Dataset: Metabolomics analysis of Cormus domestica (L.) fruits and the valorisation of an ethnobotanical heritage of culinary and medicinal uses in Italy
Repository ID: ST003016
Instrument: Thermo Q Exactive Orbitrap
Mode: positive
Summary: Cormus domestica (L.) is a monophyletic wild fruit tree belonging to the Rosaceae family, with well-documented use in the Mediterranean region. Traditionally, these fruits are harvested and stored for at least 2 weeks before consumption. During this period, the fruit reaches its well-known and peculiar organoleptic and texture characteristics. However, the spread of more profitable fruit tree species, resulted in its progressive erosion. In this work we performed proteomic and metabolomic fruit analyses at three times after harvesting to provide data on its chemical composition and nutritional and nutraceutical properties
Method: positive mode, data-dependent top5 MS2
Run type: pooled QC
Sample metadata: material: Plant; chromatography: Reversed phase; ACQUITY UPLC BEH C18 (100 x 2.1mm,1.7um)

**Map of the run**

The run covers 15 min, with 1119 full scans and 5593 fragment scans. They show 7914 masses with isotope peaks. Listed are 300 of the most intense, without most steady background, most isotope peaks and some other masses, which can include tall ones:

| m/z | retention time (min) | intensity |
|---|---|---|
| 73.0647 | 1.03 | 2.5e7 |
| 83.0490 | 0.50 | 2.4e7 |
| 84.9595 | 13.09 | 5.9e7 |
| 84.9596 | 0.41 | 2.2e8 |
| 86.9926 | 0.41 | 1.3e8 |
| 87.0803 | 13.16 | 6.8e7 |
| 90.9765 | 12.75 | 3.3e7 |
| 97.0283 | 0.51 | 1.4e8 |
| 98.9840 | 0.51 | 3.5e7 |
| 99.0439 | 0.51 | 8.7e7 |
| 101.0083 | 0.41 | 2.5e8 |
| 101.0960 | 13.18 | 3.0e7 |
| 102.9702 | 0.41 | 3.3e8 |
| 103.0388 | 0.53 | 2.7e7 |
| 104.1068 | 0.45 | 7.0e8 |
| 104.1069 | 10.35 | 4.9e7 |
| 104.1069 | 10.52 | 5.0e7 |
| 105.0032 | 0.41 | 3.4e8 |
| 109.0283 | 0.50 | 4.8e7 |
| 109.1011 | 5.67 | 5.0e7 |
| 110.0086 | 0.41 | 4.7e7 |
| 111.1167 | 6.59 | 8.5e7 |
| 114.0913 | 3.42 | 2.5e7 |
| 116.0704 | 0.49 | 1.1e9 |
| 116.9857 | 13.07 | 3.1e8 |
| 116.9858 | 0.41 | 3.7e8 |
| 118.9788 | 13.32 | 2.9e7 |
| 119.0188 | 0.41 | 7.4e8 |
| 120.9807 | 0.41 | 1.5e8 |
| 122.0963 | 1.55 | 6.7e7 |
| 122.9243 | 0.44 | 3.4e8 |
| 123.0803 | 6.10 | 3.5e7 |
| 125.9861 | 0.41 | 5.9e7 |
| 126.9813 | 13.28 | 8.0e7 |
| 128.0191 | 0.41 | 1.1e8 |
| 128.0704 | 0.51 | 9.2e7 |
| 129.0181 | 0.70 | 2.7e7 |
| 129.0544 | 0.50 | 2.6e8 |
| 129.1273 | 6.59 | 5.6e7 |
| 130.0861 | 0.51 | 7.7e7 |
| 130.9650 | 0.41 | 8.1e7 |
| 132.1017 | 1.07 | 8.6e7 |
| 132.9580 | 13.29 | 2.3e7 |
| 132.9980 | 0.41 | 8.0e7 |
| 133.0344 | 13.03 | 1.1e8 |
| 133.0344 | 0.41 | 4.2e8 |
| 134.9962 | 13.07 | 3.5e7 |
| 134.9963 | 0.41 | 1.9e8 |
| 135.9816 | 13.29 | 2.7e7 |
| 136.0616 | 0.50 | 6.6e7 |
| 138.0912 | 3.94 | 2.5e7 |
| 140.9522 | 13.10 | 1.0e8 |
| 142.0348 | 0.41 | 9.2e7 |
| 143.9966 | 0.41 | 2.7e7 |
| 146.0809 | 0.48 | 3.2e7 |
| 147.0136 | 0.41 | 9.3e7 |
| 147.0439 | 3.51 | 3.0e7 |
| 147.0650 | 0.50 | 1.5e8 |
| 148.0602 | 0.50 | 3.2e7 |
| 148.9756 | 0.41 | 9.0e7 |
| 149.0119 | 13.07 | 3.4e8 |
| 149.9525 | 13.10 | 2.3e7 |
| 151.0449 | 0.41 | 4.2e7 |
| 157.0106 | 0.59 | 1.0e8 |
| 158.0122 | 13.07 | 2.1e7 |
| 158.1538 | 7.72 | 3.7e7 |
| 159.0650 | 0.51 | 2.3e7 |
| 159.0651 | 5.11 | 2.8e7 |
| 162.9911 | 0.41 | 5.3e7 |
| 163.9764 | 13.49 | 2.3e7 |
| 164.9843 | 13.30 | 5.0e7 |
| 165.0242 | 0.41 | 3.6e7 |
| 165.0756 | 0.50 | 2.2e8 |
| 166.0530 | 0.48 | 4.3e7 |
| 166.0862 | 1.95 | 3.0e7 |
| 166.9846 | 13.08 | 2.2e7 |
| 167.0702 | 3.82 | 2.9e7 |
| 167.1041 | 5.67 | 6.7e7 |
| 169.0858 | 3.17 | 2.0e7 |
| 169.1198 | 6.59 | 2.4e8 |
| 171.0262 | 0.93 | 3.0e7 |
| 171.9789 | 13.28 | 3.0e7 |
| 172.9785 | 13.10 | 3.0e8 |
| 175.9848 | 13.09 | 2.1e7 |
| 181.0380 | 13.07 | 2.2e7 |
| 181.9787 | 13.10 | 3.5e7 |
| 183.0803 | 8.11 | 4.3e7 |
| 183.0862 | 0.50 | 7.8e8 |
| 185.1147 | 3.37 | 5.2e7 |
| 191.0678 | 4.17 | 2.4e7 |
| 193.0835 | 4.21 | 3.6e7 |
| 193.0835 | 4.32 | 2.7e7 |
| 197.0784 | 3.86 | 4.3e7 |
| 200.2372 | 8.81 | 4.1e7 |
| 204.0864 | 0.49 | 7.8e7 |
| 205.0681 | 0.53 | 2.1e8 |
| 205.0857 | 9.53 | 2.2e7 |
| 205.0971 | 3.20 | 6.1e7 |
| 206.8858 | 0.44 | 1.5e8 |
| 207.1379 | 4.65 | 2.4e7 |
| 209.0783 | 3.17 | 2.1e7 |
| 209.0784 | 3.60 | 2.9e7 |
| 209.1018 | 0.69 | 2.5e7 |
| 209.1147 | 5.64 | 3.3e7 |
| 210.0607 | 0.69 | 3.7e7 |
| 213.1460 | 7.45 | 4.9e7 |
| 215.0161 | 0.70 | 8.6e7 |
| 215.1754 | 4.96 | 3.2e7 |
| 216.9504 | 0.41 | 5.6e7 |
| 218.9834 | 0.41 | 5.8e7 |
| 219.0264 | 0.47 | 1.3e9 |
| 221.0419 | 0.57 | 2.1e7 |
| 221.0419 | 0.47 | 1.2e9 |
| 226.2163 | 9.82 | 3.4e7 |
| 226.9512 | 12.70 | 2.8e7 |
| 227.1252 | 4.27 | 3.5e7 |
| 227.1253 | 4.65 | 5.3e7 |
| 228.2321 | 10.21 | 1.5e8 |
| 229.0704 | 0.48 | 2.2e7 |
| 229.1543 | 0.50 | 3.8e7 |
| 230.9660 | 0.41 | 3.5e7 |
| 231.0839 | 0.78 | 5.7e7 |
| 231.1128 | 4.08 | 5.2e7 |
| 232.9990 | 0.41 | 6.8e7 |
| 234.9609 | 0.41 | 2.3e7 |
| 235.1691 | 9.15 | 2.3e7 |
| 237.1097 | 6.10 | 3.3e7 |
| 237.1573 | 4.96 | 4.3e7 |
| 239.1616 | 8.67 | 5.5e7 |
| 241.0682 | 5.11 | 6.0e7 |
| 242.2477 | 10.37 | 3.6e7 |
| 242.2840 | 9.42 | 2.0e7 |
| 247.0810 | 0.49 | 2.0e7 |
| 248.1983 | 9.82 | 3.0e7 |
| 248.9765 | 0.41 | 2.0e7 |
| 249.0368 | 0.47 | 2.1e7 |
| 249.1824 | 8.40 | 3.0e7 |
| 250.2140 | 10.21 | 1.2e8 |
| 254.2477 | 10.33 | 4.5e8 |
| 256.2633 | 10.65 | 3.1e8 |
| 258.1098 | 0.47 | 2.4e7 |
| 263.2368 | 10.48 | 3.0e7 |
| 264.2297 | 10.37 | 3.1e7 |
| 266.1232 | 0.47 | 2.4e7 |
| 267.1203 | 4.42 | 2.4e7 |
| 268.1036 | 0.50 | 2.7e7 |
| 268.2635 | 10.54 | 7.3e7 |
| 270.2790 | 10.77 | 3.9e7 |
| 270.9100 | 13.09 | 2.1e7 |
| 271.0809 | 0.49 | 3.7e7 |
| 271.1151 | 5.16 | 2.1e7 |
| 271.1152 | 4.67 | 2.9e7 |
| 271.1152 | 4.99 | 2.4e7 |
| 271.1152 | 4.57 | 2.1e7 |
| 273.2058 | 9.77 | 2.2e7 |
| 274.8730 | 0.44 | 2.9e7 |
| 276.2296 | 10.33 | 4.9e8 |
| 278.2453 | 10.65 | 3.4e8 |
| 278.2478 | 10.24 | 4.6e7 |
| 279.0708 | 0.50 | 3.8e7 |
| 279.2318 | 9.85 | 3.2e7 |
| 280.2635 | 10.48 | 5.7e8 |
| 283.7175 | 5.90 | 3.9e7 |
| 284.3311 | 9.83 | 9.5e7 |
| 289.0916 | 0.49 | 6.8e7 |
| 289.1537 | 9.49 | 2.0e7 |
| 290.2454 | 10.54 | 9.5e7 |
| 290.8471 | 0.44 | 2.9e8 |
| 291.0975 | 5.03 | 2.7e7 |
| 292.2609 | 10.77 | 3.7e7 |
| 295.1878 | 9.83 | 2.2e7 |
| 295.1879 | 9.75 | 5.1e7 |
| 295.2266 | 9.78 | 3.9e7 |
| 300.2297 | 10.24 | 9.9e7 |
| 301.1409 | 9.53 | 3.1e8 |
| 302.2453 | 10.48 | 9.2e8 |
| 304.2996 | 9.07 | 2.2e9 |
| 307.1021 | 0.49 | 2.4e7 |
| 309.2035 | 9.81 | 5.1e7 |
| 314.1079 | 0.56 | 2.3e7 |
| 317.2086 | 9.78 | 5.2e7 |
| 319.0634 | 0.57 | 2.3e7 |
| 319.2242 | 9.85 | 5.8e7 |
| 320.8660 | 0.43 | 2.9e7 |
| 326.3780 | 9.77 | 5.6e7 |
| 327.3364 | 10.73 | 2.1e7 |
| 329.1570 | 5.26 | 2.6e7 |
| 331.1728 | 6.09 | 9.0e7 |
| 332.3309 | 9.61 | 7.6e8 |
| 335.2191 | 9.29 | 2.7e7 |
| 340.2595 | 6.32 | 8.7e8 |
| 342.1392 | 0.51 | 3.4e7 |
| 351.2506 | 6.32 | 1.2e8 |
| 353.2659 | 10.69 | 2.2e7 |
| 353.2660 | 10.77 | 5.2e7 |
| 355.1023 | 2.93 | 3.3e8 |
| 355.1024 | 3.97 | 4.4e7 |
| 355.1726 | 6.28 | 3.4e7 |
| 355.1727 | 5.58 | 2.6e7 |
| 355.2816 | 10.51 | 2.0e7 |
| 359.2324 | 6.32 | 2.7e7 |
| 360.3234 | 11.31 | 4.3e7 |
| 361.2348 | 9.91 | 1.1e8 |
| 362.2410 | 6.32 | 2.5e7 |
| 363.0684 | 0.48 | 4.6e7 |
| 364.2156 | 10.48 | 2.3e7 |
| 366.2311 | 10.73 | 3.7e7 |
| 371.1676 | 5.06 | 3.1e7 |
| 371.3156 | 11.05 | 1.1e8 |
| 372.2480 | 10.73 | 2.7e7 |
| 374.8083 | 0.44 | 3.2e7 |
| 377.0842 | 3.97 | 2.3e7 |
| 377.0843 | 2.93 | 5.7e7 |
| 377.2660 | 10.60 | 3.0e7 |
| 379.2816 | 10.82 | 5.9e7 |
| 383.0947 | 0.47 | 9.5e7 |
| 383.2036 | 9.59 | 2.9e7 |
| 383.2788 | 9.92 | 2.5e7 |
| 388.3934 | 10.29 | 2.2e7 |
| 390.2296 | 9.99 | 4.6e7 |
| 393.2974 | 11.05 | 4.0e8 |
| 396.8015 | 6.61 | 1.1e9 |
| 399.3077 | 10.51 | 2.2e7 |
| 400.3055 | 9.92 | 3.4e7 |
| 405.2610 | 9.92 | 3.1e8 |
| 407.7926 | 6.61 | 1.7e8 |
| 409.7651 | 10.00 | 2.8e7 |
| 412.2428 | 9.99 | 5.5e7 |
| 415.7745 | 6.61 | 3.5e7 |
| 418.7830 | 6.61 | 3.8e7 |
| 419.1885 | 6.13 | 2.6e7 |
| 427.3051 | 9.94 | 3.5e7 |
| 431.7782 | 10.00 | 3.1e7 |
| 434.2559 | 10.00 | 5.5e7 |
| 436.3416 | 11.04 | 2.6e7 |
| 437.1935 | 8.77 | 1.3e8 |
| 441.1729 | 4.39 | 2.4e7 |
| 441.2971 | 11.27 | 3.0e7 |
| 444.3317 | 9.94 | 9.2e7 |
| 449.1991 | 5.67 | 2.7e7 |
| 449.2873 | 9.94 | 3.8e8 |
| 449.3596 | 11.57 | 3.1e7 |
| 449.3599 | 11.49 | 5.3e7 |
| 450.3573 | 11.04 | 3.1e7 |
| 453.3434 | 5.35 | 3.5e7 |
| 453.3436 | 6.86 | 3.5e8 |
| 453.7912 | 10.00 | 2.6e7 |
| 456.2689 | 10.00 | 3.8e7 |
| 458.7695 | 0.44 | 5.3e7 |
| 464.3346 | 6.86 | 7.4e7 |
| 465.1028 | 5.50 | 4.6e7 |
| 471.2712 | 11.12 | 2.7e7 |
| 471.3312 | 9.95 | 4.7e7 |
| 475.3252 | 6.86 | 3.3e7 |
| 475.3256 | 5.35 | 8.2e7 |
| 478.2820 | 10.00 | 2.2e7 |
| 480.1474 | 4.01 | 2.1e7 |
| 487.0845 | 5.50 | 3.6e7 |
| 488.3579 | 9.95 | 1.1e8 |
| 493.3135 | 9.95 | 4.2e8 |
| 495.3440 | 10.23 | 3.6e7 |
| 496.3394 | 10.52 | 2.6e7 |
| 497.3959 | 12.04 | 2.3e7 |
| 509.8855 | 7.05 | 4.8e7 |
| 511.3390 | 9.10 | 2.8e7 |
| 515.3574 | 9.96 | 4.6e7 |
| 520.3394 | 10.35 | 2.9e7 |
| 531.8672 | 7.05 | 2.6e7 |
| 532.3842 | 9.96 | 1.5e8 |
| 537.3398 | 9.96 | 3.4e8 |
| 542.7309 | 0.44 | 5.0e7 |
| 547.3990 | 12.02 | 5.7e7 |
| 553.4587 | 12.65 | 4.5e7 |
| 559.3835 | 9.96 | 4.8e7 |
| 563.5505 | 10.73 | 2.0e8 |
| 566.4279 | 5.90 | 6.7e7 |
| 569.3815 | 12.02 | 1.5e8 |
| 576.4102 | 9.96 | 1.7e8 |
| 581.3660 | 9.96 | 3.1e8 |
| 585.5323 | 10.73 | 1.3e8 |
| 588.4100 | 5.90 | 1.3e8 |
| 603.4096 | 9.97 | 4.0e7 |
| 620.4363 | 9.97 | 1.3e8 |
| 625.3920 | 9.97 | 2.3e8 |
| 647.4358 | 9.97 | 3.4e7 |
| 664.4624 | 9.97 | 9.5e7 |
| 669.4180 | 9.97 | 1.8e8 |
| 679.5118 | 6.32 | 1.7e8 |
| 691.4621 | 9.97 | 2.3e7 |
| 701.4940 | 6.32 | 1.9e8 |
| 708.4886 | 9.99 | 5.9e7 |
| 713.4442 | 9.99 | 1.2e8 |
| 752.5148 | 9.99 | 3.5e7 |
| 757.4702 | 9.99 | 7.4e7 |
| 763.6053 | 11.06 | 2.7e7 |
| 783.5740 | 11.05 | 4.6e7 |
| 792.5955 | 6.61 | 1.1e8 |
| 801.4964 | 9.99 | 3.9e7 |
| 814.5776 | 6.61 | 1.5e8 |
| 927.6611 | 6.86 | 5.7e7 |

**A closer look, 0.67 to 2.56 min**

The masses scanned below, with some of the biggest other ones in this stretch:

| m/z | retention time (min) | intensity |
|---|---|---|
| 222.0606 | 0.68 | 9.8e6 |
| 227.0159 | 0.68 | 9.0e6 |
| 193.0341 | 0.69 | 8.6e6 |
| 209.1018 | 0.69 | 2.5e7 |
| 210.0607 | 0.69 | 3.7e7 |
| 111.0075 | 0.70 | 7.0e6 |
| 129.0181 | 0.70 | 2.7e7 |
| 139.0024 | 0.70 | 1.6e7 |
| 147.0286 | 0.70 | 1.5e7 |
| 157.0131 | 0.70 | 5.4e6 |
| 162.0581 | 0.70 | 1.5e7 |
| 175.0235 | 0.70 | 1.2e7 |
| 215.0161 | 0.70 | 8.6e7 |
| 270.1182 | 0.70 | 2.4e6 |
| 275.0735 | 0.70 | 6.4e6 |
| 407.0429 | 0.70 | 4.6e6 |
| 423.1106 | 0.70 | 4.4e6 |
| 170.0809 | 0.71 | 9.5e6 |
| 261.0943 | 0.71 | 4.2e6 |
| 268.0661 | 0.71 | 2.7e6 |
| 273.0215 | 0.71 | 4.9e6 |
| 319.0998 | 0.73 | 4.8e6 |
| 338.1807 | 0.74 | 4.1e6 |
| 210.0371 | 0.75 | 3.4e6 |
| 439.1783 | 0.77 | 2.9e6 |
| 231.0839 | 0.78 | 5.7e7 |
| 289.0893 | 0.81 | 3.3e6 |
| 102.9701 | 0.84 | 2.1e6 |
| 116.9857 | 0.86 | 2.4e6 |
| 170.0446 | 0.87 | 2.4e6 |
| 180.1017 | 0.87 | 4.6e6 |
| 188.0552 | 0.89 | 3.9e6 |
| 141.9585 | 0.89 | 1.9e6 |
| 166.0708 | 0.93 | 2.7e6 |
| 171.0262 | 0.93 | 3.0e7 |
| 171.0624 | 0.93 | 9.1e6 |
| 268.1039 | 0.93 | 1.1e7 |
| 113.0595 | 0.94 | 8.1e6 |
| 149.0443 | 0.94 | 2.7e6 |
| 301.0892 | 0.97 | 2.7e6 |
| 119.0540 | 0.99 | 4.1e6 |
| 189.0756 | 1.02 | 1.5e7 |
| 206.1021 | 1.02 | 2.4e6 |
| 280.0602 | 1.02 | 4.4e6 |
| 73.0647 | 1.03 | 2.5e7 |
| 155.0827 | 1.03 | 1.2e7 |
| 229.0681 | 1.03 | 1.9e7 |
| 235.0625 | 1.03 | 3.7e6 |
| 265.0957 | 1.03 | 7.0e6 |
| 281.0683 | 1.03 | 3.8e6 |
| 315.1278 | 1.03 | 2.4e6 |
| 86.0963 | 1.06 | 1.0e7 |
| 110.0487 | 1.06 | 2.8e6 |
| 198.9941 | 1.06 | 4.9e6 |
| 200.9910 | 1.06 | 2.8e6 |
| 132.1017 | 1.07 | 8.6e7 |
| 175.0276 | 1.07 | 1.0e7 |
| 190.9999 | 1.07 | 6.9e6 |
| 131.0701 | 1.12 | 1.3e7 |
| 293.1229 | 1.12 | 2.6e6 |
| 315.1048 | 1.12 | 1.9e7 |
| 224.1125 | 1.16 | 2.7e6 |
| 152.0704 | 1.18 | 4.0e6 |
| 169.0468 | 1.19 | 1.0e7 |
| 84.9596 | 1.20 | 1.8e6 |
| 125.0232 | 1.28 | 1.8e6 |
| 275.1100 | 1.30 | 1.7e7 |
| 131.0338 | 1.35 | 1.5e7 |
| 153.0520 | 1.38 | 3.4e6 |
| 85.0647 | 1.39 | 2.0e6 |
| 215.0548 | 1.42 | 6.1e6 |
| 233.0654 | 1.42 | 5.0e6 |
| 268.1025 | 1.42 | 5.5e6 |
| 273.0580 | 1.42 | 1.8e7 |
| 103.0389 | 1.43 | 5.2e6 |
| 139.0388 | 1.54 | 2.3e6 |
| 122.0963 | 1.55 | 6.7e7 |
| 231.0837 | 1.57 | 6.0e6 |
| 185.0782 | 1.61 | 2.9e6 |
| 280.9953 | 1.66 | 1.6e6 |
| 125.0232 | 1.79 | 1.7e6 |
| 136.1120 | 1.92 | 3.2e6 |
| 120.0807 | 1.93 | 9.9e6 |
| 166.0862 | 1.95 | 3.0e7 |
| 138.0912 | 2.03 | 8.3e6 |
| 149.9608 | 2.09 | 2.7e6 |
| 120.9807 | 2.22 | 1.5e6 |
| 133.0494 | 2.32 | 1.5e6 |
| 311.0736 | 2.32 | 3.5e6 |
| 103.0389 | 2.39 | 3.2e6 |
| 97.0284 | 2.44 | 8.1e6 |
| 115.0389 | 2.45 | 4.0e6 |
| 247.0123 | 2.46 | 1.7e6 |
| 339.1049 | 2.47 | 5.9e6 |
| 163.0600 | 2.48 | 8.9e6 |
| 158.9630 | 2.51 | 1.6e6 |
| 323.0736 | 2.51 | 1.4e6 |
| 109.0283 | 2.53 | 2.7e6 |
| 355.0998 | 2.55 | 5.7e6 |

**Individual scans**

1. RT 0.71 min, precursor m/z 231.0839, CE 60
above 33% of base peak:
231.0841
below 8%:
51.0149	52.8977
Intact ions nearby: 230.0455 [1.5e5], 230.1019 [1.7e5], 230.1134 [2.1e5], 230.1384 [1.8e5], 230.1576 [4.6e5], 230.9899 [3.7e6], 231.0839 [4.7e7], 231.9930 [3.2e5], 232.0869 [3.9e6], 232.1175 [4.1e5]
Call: The ion is C8H16NaO6+. Another ion of the same compound would help confirm this.

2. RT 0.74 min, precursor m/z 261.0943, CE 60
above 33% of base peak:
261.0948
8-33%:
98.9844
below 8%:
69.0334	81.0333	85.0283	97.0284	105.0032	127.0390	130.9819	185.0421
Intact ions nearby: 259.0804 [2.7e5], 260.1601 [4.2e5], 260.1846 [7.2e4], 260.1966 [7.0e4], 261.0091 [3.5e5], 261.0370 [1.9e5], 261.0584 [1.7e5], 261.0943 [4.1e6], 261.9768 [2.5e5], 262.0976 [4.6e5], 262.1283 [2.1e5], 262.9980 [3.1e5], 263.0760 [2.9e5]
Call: Fragments with one fitting formula: 97.0284 C5H5O2+, 85.0283 C4H5O2+, 81.0333 C5H5O+, 69.0334 C4H5O+.

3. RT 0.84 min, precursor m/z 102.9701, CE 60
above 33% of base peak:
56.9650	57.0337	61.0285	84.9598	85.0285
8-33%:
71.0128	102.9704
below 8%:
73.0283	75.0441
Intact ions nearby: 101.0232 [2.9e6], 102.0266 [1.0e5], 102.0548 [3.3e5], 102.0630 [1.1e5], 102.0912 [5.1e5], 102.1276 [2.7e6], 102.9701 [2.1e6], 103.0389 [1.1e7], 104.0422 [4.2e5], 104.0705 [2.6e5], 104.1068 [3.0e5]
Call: Reads as inorganic or metal-containing ion. The spectrum may be mixed.

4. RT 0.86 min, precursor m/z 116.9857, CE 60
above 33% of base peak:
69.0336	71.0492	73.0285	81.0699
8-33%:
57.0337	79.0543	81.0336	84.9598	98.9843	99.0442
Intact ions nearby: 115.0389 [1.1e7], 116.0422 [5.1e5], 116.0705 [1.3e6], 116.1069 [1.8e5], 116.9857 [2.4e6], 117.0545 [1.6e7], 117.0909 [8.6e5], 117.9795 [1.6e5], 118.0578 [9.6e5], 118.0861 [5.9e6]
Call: Reads as inorganic or metal-containing ion. This scan alone may not settle the call. The spectrum may be mixed.

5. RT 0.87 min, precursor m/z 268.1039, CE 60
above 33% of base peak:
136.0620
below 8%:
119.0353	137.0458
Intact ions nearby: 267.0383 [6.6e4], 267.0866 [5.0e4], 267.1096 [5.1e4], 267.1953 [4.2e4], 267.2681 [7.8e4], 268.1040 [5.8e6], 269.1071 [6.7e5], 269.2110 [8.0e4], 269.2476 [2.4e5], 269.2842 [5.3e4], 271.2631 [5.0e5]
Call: [M+H]+ of C10H13N5O4, probably Adenosine, Nc1ncnc2c1ncn2C1OC(CO)C(O)C1O. Likely class: Purine nucleosides.
Peak formulas, by exact mass:
  m/z 119.0353 C5H3N4+
  m/z 136.0620 C5H6N5+ protonated adenine
  m/z 137.0458 C5H5N4O+
Candidates for C10H13N5O4 [M+H]+, with the chance of each:
  Adenosine, Nc1ncnc2c1ncn2C1OC(CO)C(O)C1O: 0.84
  not listed: 0.16

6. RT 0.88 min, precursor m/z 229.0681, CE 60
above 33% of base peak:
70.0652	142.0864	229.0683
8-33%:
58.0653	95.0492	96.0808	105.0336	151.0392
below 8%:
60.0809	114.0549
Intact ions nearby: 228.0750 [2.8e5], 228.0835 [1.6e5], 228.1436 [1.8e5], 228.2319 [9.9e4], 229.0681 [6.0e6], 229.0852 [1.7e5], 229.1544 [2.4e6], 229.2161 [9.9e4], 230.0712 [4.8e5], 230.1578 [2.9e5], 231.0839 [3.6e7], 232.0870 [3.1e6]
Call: Fragments with one fitting formula: 70.0652 C4H8N+, 58.0653 C3H8N+. Possible markers: 70.0652 (proline immonium).

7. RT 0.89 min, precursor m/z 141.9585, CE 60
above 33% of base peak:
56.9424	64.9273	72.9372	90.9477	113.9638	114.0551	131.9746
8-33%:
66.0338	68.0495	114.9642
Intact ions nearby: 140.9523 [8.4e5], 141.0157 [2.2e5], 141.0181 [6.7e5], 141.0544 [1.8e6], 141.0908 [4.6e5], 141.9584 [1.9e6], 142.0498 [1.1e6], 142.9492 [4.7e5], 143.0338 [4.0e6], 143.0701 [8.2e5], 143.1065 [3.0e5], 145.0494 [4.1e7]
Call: Reads as inorganic or metal-containing ion.

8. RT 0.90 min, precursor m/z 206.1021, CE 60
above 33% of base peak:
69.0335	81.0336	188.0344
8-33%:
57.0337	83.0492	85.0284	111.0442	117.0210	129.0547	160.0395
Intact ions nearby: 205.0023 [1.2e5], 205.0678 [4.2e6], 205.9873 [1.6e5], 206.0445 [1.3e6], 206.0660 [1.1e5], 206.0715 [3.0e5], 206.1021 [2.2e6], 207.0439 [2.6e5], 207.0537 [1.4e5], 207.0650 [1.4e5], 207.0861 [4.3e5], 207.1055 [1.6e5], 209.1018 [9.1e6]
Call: Likely formula C8H12O5 ([M+NH4]+, ion C8H16NO5+).
Peak formulas, by exact mass:
  m/z 57.0337 C3H5O+
  m/z 69.0335 C4H5O+
  m/z 81.0336 C5H5O+
  m/z 83.0492 C5H7O+
  m/z 85.0284 C4H5O2+
  m/z 111.0442 C6H7O2+
  m/z 129.0547 C6H9O3+ loss of C2H7NO2
Candidates for C8H12O5 [M+NH4]+, with the chance of each:
  Isosorbide-2-acetate, CC(=O)OC1COC2C(O)COC12: 0.14
  OC1COC2C1OCC21OCCO1: 0.04
  not listed: 0.82

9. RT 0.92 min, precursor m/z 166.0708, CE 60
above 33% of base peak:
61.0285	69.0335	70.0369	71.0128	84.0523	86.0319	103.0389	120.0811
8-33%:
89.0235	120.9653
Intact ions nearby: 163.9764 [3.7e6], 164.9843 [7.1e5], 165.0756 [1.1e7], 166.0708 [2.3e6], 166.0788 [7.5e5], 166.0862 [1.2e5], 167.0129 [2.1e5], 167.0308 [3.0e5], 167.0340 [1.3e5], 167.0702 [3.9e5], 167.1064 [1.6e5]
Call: Likely formula C5H8O5 ([M+NH4]+, ion C5H12NO5+).

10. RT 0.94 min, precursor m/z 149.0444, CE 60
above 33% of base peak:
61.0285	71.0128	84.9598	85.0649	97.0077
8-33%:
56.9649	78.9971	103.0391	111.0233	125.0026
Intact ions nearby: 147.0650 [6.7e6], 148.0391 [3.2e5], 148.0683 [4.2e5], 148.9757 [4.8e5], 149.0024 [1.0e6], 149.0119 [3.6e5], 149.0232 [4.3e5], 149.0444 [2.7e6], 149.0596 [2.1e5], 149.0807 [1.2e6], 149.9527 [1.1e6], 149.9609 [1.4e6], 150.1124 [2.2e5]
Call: Likely formula C5H8O5 ([M+H]+, ion C5H9O5+). Some main peaks are unassigned, so the spectrum may be mixed. The spectrum may be mixed.

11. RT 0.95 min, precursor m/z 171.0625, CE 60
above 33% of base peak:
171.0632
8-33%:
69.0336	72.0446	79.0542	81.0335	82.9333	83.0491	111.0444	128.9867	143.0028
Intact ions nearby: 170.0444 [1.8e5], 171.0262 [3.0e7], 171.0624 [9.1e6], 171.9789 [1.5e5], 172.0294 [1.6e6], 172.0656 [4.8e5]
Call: The ion is C6H12NaO4+. Another ion of the same compound would help confirm this. The spectrum may be mixed.

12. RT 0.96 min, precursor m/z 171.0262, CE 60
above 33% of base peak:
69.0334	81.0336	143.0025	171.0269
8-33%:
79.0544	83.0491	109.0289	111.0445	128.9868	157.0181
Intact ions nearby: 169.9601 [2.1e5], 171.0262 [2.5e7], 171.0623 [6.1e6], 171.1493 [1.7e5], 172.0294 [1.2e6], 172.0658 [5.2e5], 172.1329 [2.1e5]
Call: Appears at about the same time as scan 9, and together they fit one molecule, C5H8O5, as [M+NH4]+ there and [M+Na]+ here. The ion is then C5H8NaO5+.

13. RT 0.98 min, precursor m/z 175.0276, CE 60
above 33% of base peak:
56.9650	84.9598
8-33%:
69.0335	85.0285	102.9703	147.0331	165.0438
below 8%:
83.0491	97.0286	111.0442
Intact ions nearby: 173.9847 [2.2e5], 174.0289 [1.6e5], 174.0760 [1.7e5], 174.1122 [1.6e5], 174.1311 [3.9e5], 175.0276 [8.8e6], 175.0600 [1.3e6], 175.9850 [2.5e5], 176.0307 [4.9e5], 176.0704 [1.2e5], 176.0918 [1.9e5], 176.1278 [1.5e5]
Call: Neutral losses: CO to 147.0331. Fragments with one fitting formula: 111.0442 C6H7O2+, 97.0286 C5H5O2+, 85.0285 C4H5O2+, 83.0491 C5H7O+, 69.0335 C4H5O+.

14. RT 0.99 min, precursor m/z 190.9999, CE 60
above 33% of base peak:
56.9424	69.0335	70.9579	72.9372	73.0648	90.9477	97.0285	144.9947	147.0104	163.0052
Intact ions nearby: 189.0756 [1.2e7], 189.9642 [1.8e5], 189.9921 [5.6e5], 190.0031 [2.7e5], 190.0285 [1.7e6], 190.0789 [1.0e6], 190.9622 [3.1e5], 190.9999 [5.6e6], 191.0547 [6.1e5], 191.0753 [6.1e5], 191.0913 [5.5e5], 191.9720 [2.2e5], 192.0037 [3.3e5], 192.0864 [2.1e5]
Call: Neutral losses: CO to 163.0052, CO2 to 147.0104, CH2O2 to 144.9947. Fragments with one fitting formula: 97.0285 C5H5O2+, 69.0335 C4H5O+.

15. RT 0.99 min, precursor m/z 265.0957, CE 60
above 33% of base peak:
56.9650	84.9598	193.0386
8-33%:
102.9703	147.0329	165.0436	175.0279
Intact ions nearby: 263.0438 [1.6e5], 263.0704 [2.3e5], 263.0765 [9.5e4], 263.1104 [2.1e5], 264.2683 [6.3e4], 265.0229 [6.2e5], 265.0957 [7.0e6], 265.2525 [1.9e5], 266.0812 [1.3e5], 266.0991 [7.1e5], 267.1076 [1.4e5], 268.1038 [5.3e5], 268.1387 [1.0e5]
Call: Reads as calcium adduct ion (CaC9H21O6+).

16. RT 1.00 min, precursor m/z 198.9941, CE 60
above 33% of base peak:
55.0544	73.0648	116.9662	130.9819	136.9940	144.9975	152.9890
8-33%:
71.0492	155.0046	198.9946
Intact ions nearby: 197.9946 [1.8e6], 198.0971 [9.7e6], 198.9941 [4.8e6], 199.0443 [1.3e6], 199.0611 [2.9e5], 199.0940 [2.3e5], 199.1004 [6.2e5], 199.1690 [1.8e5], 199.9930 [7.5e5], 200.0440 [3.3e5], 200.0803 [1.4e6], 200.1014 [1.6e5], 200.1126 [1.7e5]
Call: Neutral losses: CO2 to 155.0046, CH2O2 to 152.9890.

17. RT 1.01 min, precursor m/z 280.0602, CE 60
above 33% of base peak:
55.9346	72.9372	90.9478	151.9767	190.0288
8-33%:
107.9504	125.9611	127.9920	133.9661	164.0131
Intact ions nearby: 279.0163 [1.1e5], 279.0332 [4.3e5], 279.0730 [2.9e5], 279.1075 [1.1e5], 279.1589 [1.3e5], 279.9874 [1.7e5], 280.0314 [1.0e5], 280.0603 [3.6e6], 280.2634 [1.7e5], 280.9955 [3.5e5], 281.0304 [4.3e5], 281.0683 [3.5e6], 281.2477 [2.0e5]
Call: Reads as inorganic or metal-containing ion.

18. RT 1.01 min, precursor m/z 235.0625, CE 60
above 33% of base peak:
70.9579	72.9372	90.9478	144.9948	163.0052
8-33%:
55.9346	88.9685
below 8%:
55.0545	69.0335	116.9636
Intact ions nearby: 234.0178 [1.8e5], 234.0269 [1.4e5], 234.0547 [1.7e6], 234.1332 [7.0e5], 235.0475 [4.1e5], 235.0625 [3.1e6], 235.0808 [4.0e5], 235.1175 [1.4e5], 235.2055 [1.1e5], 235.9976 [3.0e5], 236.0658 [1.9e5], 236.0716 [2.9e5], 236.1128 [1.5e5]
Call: Fragments with one fitting formula: 69.0335 C4H5O+, 55.0545 C4H7+.

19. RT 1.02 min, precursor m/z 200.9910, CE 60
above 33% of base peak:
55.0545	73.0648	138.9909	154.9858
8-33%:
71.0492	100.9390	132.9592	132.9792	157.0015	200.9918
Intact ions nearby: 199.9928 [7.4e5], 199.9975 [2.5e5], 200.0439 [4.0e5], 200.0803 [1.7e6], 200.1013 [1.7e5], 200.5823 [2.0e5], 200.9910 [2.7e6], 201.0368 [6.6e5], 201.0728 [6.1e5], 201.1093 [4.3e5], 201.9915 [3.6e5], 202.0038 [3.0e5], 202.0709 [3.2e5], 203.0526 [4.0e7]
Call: Neutral losses: CO2 to 157.0015, CH2O2 to 154.9858.

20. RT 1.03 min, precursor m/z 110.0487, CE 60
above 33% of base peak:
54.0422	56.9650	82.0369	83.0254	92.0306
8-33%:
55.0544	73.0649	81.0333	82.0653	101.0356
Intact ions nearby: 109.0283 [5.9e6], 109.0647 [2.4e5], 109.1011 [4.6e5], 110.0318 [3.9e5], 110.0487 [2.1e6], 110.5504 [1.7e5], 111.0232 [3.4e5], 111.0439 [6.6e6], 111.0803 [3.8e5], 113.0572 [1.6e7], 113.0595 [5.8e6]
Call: Fragments with one fitting formula: 81.0333 C5H5O+.

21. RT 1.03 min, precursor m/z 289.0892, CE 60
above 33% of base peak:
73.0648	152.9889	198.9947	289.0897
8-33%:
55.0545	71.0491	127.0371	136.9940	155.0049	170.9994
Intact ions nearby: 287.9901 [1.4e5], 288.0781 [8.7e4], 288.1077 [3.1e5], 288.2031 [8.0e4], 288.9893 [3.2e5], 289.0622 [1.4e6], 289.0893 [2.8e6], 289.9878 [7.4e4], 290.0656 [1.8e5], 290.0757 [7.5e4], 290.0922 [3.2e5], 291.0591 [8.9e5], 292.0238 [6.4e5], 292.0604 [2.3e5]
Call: The ion is C10H18NaO8+. This scan alone may not settle the call.

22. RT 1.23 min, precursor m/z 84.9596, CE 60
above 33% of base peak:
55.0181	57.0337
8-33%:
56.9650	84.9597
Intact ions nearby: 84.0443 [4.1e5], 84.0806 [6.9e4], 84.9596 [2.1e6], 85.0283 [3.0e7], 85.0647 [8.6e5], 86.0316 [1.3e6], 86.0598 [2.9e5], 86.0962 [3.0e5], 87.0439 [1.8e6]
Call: Unassigned. The spectrum may be mixed.

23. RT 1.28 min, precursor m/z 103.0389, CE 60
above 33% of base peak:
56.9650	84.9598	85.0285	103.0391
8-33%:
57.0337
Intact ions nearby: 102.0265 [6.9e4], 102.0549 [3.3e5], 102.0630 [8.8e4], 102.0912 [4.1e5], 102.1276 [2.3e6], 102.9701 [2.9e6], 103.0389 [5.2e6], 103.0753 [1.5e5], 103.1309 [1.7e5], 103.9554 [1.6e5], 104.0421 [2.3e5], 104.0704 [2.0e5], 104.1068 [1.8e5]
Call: Likely formula C4H6O3 ([M+H]+, ion C4H7O3+). Some main peaks are unassigned, so the spectrum may be mixed.

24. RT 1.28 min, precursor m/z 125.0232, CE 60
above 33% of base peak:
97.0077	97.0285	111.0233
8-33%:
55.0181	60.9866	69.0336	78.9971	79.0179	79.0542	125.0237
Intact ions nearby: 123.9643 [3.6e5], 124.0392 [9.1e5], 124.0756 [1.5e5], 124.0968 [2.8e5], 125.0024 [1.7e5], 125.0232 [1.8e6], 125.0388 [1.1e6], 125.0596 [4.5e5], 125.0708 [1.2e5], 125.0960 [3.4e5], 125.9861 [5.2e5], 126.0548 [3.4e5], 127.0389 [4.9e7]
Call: Tentative composition C6H5O3+. Some main peaks are unassigned, so the spectrum may be mixed. The spectrum may be mixed.

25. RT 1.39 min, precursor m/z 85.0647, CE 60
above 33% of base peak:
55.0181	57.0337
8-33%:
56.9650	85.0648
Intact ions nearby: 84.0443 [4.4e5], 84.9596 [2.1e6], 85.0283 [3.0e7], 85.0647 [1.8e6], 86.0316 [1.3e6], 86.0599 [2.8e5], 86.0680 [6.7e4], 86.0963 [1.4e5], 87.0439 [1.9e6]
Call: Likely formula C5H8O ([M+H]+, ion C5H9O+). The spectrum may be mixed.
Peak formulas, by exact mass:
  m/z 55.0181 C3H3O+ loss of C2H6
  m/z 57.0337 C3H5O+ loss of C2H4
  m/z 85.0648 precursor

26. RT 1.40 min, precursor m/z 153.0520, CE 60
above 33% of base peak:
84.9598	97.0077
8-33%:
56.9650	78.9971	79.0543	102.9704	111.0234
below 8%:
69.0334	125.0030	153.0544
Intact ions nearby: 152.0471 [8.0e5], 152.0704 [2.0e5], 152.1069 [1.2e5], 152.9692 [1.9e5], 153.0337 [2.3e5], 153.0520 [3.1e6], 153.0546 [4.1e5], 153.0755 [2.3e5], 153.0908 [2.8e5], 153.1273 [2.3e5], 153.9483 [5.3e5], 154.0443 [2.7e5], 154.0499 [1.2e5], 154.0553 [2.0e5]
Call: The ion is C6H10NaO3+. Another ion of the same compound would help confirm this. Some main peaks are unassigned, so the spectrum may be mixed.

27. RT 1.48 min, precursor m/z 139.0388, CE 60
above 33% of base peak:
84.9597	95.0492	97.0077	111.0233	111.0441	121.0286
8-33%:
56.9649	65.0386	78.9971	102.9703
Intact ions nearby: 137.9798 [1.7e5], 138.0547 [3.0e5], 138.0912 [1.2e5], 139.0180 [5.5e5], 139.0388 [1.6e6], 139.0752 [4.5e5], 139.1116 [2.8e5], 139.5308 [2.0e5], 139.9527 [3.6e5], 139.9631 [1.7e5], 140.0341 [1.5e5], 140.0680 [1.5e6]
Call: Tentative composition C7H7O3+. Some main peaks are unassigned, so the spectrum may be mixed. The spectrum may be mixed.

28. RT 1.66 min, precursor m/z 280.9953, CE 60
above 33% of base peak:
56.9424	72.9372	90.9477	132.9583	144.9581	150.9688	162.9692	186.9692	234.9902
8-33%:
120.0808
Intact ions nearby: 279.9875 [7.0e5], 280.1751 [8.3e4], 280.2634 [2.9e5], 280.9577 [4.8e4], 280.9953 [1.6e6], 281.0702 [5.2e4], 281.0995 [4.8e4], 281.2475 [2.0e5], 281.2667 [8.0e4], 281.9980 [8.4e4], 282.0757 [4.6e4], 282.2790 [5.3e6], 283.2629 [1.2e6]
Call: Reads as inorganic or metal-containing ion.

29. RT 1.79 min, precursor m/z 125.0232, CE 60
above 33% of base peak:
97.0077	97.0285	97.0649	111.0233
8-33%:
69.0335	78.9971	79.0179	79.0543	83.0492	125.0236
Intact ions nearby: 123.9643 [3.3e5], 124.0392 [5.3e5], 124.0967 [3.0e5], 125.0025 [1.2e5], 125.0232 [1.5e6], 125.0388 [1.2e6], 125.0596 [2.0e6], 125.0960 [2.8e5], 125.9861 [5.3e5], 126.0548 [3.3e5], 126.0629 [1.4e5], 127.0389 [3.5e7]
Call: Tentative composition C6H5O3+. Some main peaks are unassigned, so the spectrum may be mixed. The spectrum may be mixed.

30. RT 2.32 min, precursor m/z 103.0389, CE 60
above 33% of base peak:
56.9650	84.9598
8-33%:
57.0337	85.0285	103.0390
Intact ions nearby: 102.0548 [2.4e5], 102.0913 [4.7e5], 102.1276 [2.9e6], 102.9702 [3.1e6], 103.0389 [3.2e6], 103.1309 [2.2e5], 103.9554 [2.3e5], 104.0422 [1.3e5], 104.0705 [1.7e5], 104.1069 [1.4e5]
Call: Likely formula C4H6O3 ([M+H]+, ion C4H7O3+). Some main peaks are unassigned, so the spectrum may be mixed. The spectrum may be mixed.

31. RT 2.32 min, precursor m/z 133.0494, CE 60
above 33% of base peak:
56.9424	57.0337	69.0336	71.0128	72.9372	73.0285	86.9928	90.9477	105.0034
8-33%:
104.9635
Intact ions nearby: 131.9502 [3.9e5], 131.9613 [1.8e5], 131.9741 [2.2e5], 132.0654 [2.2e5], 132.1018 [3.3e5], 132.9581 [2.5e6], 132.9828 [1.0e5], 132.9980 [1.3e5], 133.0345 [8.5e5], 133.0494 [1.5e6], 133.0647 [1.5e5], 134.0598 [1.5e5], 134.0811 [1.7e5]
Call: The ion is C5H9O4+. Some main peaks are unassigned, so the spectrum may be mixed. The spectrum may be mixed.

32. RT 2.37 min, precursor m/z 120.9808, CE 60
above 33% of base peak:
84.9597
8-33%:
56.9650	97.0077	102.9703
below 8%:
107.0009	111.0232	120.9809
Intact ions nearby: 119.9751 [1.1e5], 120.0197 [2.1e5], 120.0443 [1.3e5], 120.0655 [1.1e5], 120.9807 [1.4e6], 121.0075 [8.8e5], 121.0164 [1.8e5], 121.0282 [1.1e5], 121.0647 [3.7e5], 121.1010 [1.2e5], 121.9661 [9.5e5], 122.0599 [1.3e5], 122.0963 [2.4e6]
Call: Reads as calcium adduct ion (CaCH5O4+). The spectrum may be mixed.

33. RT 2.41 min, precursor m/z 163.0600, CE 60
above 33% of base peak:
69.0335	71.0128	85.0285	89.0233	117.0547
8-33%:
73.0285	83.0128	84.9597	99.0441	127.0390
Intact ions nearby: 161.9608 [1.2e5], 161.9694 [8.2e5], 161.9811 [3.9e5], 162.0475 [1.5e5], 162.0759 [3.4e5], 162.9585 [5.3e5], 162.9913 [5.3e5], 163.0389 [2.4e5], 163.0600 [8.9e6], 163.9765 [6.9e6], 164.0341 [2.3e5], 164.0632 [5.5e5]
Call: The ion is C6H11O5+.
Peak formulas, by exact mass:
  m/z 69.0335 C4H5O+ loss of C2H6O4
  m/z 71.0128 C3H3O2+ loss of C3H8O3
  m/z 73.0285 C3H5O2+ loss of C3H6O3
  m/z 83.0128 C4H3O2+
  m/z 85.0285 C4H5O2+ loss of C2H6O3
  m/z 89.0233 C3H5O3+ loss of C3H6O2
  m/z 99.0441 C5H7O2+ loss of CH2O2 + H2O
  m/z 117.0547 C5H9O3+ loss of CH2O2
  m/z 127.0390 C6H7O3+ loss of 2 H2O

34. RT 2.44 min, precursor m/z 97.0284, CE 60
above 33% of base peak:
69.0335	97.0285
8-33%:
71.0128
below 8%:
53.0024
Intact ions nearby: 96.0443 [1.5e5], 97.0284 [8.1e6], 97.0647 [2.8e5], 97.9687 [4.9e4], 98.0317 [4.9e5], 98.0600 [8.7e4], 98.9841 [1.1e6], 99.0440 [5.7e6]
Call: The ion is C5H5O2+.
Peak formulas, by exact mass:
  m/z 53.0024 C3HO+ loss of C2H4O
  m/z 69.0335 C4H5O+ loss of CO
  m/z 71.0128 C3H3O2+ loss of C2H2
  m/z 97.0285 precursor

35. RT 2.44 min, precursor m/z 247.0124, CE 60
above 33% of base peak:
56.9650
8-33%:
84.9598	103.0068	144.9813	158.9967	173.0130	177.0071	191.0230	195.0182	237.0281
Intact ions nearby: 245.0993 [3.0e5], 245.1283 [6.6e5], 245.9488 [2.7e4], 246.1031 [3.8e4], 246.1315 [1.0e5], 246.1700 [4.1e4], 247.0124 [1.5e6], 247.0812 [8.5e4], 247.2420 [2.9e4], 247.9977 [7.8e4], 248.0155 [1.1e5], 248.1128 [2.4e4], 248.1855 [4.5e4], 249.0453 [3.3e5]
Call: Reads as calcium adduct ion (CaC7H11O7+).

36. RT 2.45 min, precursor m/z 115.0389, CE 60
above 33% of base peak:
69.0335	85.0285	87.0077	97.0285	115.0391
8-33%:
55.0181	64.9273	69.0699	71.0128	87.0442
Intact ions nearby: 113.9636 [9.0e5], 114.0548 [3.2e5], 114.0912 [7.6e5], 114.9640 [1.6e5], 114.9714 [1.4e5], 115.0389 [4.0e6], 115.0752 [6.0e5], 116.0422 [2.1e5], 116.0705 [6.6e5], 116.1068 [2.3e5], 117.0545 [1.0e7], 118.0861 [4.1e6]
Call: The ion is C5H7O3+.
Peak formulas, by exact mass:
  m/z 55.0181 C3H3O+ loss of C2H4O2
  m/z 69.0335 C4H5O+ loss of CH2O2
  m/z 71.0128 C3H3O2+ loss of C2H4O
  m/z 85.0285 C4H5O2+ loss of CH2O
  m/z 87.0077 C3H3O3+ loss of C2H4
  m/z 87.0442 C4H7O2+ loss of CO
  m/z 97.0285 C5H5O2+ loss of H2O
  m/z 115.0391 precursor

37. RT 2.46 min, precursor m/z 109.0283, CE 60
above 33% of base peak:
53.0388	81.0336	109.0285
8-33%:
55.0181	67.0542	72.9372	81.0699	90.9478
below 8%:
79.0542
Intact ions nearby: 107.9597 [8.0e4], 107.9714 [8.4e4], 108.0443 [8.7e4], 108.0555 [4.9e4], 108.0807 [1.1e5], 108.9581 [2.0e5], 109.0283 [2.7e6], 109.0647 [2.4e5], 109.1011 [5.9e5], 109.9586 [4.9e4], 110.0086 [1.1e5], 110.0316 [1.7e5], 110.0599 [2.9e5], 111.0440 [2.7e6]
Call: The ion is C6H5O2+.
Peak formulas, by exact mass:
  m/z 53.0388 C4H5+ loss of C2O2
  m/z 55.0181 C3H3O+ loss of C3H2O
  m/z 81.0336 C5H5O+ loss of CO
  m/z 109.0285 precursor
Candidates, with the chance of each:
  5-Hydroxymethyl-2-furancarboxaldehyde, O=Cc1ccc(CO)o1 as [M+H-H2O]+: 0.09
  pyrylium-3-carbaldehyde, O=Cc1ccc[o+]c1 as [M]+: 0.04
  1,4-benzoquinone, O=C1C=CC(=O)C=C1 as [M+H]+: 0.04
  4-oxohexa-2,5-dienoic acid, C=CC(=O)C=CC(=O)O as [M+H-H2O]+: 0.04
  not listed: 0.79

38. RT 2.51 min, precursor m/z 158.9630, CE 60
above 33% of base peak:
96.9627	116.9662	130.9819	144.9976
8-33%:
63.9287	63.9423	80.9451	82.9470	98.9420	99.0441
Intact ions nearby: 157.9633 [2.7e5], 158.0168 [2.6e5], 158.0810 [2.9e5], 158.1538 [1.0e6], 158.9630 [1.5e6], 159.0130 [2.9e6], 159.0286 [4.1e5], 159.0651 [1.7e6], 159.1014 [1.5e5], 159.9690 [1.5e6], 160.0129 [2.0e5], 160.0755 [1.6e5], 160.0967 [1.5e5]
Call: Reads as salt cluster ion. The spectrum may be mixed.

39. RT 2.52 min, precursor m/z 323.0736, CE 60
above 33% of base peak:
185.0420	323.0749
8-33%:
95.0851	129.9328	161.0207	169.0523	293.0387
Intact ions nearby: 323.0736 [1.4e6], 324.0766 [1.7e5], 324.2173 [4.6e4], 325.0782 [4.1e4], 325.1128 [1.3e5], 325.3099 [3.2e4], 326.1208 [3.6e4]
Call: Tentative composition C13H16NaO8+.
Peak formulas, by exact mass:
  m/z 95.0851 C7H11+
  m/z 161.0207 C7H6NaO3+
  m/z 185.0420 C6H10NaO5+
  m/z 323.0749 precursor
Candidates for C13H16O8 [M+Na]+, with the chance of each:
  1-(4-Hydroxybenzoyl)glucose, O=C(OC1OC(CO)C(O)C(O)C1O)c1ccc(O)cc1: 0.11
  Benzoic acid + 1O, O-Hex, O=C(O)c1ccccc1OC1OC(CO)C(O)C(O)C1O: 0.03
  not listed: 0.86

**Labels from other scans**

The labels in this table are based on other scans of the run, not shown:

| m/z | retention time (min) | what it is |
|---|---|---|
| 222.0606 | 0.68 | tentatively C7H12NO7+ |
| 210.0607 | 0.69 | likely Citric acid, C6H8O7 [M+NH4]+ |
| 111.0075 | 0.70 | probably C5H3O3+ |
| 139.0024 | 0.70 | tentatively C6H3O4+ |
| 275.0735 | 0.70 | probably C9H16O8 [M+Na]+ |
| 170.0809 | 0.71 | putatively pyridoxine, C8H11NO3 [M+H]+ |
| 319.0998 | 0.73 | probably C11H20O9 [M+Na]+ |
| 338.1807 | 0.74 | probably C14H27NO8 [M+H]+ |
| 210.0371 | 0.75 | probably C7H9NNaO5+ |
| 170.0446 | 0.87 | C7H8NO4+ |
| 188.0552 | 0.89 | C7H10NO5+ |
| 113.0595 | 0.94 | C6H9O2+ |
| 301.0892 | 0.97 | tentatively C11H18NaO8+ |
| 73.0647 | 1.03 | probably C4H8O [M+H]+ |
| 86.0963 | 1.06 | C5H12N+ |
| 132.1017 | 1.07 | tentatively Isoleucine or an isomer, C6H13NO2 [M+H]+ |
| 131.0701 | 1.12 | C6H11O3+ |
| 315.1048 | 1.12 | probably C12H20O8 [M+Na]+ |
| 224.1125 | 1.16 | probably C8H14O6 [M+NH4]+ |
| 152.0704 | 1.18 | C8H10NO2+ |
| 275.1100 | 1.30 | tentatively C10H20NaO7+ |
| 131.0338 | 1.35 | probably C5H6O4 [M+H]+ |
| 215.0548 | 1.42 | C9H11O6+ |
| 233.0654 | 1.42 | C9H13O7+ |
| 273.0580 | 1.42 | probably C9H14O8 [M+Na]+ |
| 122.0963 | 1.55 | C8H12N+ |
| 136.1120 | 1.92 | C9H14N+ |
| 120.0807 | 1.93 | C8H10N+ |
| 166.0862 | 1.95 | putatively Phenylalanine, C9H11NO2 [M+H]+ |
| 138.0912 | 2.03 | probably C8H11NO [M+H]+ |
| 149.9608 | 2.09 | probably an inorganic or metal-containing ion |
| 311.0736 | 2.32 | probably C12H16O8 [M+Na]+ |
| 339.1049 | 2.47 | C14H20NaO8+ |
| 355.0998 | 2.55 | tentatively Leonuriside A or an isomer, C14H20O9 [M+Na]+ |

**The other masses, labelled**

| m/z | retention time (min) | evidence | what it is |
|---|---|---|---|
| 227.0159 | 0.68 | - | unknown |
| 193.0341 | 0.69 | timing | probably [M+H]+ of the molecule that gives 210.0607 (likely Citric acid) |
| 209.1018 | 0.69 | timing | probably [M+H]+ of the molecule that gives 231.0839 (C8H16O6) |
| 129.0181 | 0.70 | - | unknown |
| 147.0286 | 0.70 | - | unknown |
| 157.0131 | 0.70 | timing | probably [M+H-2H2O]+ of the molecule that gives 210.0607 (likely Citric acid) |
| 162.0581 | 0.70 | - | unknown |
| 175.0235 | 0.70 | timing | probably [M+H-H2O]+ of the molecule that gives 210.0607 (likely Citric acid) |
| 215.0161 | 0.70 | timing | probably [M+Na]+ of the molecule that gives 210.0607 (likely Citric acid) |
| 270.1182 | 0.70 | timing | probably [M+NH4]+ of the molecule that gives 275.0735 (C9H16O8) |
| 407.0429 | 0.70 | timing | probably [2M+Na]+ of the molecule that gives 210.0607 (likely Citric acid) |
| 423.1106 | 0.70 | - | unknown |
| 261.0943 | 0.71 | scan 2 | unknown |
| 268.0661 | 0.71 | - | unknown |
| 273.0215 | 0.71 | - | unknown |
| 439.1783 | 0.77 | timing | probably [2M+Na]+ of the molecule that gives 231.0839 (C8H16O6) |
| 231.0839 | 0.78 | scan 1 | probably C8H16NaO6+, which with 209.1018 and 439.1783 fits [M+Na]+ of C8H16O6 |
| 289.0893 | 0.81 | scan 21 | probably C10H18NaO8+ |
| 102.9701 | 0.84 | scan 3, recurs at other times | probably an inorganic or metal-containing ion (perhaps background, or a peak's tail) |
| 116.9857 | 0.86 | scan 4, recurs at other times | probably an inorganic or metal-containing ion (perhaps background, or a peak's tail) |
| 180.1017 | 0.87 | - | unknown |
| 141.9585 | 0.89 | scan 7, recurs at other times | probably an inorganic or metal-containing ion (perhaps background, or a peak's tail) |
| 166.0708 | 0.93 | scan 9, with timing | probably [M+NH4]+ of the molecule that gives 171.0262 (C5H8O5) |
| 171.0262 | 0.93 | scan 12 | probably C5H8O5 [M+Na]+ |
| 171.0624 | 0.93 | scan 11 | probably C6H12NaO4+ (the spectrum may be mixed) |
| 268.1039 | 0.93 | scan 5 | likely Adenosine, C10H13N5O4 [M+H]+ |
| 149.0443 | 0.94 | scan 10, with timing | probably [M+H]+ of the molecule that gives 171.0262 (C5H8O5) |
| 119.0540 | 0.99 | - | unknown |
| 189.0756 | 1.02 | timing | probably [M+H]+ of the molecule that gives 206.1021 (C8H12O5) |
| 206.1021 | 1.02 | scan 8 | probably C8H12O5 [M+NH4]+ |
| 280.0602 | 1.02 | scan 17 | probably an inorganic or metal-containing ion |
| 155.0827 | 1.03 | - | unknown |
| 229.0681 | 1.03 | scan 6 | unknown |
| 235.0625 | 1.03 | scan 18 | unknown |
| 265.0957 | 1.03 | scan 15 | probably a calcium adduct ion |
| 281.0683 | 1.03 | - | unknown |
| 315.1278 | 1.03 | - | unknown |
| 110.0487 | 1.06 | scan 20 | unknown |
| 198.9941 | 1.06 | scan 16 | unknown |
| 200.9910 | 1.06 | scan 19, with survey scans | probably an isotope peak of 198.9941 |
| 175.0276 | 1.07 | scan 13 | unknown |
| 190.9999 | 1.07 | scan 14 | unknown |
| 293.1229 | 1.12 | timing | probably [M+H]+ of the molecule that gives 315.1048 (C12H20O8) |
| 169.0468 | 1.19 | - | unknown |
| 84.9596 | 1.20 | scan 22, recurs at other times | unknown (perhaps background, or a peak's tail) |
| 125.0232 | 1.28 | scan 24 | tentatively C6H5O3+ (the spectrum may be mixed) |
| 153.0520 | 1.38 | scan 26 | probably C6H10NaO3+ (the spectrum may be mixed) |
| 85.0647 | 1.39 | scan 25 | probably C5H8O [M+H]+ (the spectrum may be mixed) |
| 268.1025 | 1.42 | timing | probably [M+NH4]+ of the molecule that gives 273.0580 (C9H14O8) |
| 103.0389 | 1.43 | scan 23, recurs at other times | probably C4H6O3 [M+H]+ (the spectrum may be mixed) (perhaps background, or a peak's tail) |
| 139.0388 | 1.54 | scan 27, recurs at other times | tentatively C7H7O3+ (the spectrum may be mixed) (perhaps background, or a peak's tail) |
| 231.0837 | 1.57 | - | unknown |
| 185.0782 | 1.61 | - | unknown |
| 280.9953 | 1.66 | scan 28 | probably an inorganic or metal-containing ion |
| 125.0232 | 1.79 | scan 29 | tentatively C6H5O3+ (the spectrum may be mixed) |
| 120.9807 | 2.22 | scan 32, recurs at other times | probably a calcium adduct ion (perhaps background, or a peak's tail) |
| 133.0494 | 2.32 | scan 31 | probably C5H9O4+ (the spectrum may be mixed) |
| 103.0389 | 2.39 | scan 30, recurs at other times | probably C4H6O3 [M+H]+ (the spectrum may be mixed) (perhaps background, or a peak's tail) |
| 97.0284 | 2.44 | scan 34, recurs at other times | C5H5O2+ (perhaps background, or a peak's tail) |
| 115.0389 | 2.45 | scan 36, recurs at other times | C5H7O3+ (perhaps background, or a peak's tail) |
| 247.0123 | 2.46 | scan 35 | probably a calcium adduct ion |
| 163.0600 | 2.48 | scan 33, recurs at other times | C6H11O5+ (perhaps background, or a peak's tail) |
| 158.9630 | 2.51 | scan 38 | probably a salt cluster ion |
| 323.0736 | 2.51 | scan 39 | tentatively C13H16NaO8+ |
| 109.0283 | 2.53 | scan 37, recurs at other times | C6H5O2+ (perhaps background, or a peak's tail) |

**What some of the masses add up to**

- At 0.69 min, 6 masses probably come from one molecule, likely Citric acid (C6H8O7): 210.0607 [M+NH4]+, 193.0341 [M+H]+, 215.0161 [M+Na]+, 175.0235 [M+H-H2O]+, 157.0131 [M+H-2H2O]+ and 407.0429 [2M+Na]+.
- At 0.70 min, 2 masses probably come from one molecule, C9H16O8: 275.0735 [M+Na]+ and 270.1182 [M+NH4]+.
- At 0.78 min, 3 masses probably come from one molecule, C8H16O6: 231.0839 [M+Na]+, 209.1018 [M+H]+ and 439.1783 [2M+Na]+.
- At 0.93 min, 3 masses probably come from one molecule, C5H8O5: 171.0262 [M+Na]+, 149.0443 [M+H]+ and 166.0708 [M+NH4]+.
- At 1.02 min, 2 masses probably come from one molecule, C8H12O5: 206.1021 [M+NH4]+ and 189.0756 [M+H]+.
- At 1.12 min, 2 masses probably come from one molecule, C12H20O8: 315.1048 [M+Na]+ and 293.1229 [M+H]+.
- At 1.42 min, 2 masses probably come from one molecule, C9H14O8: 273.0580 [M+Na]+ and 268.1025 [M+NH4]+.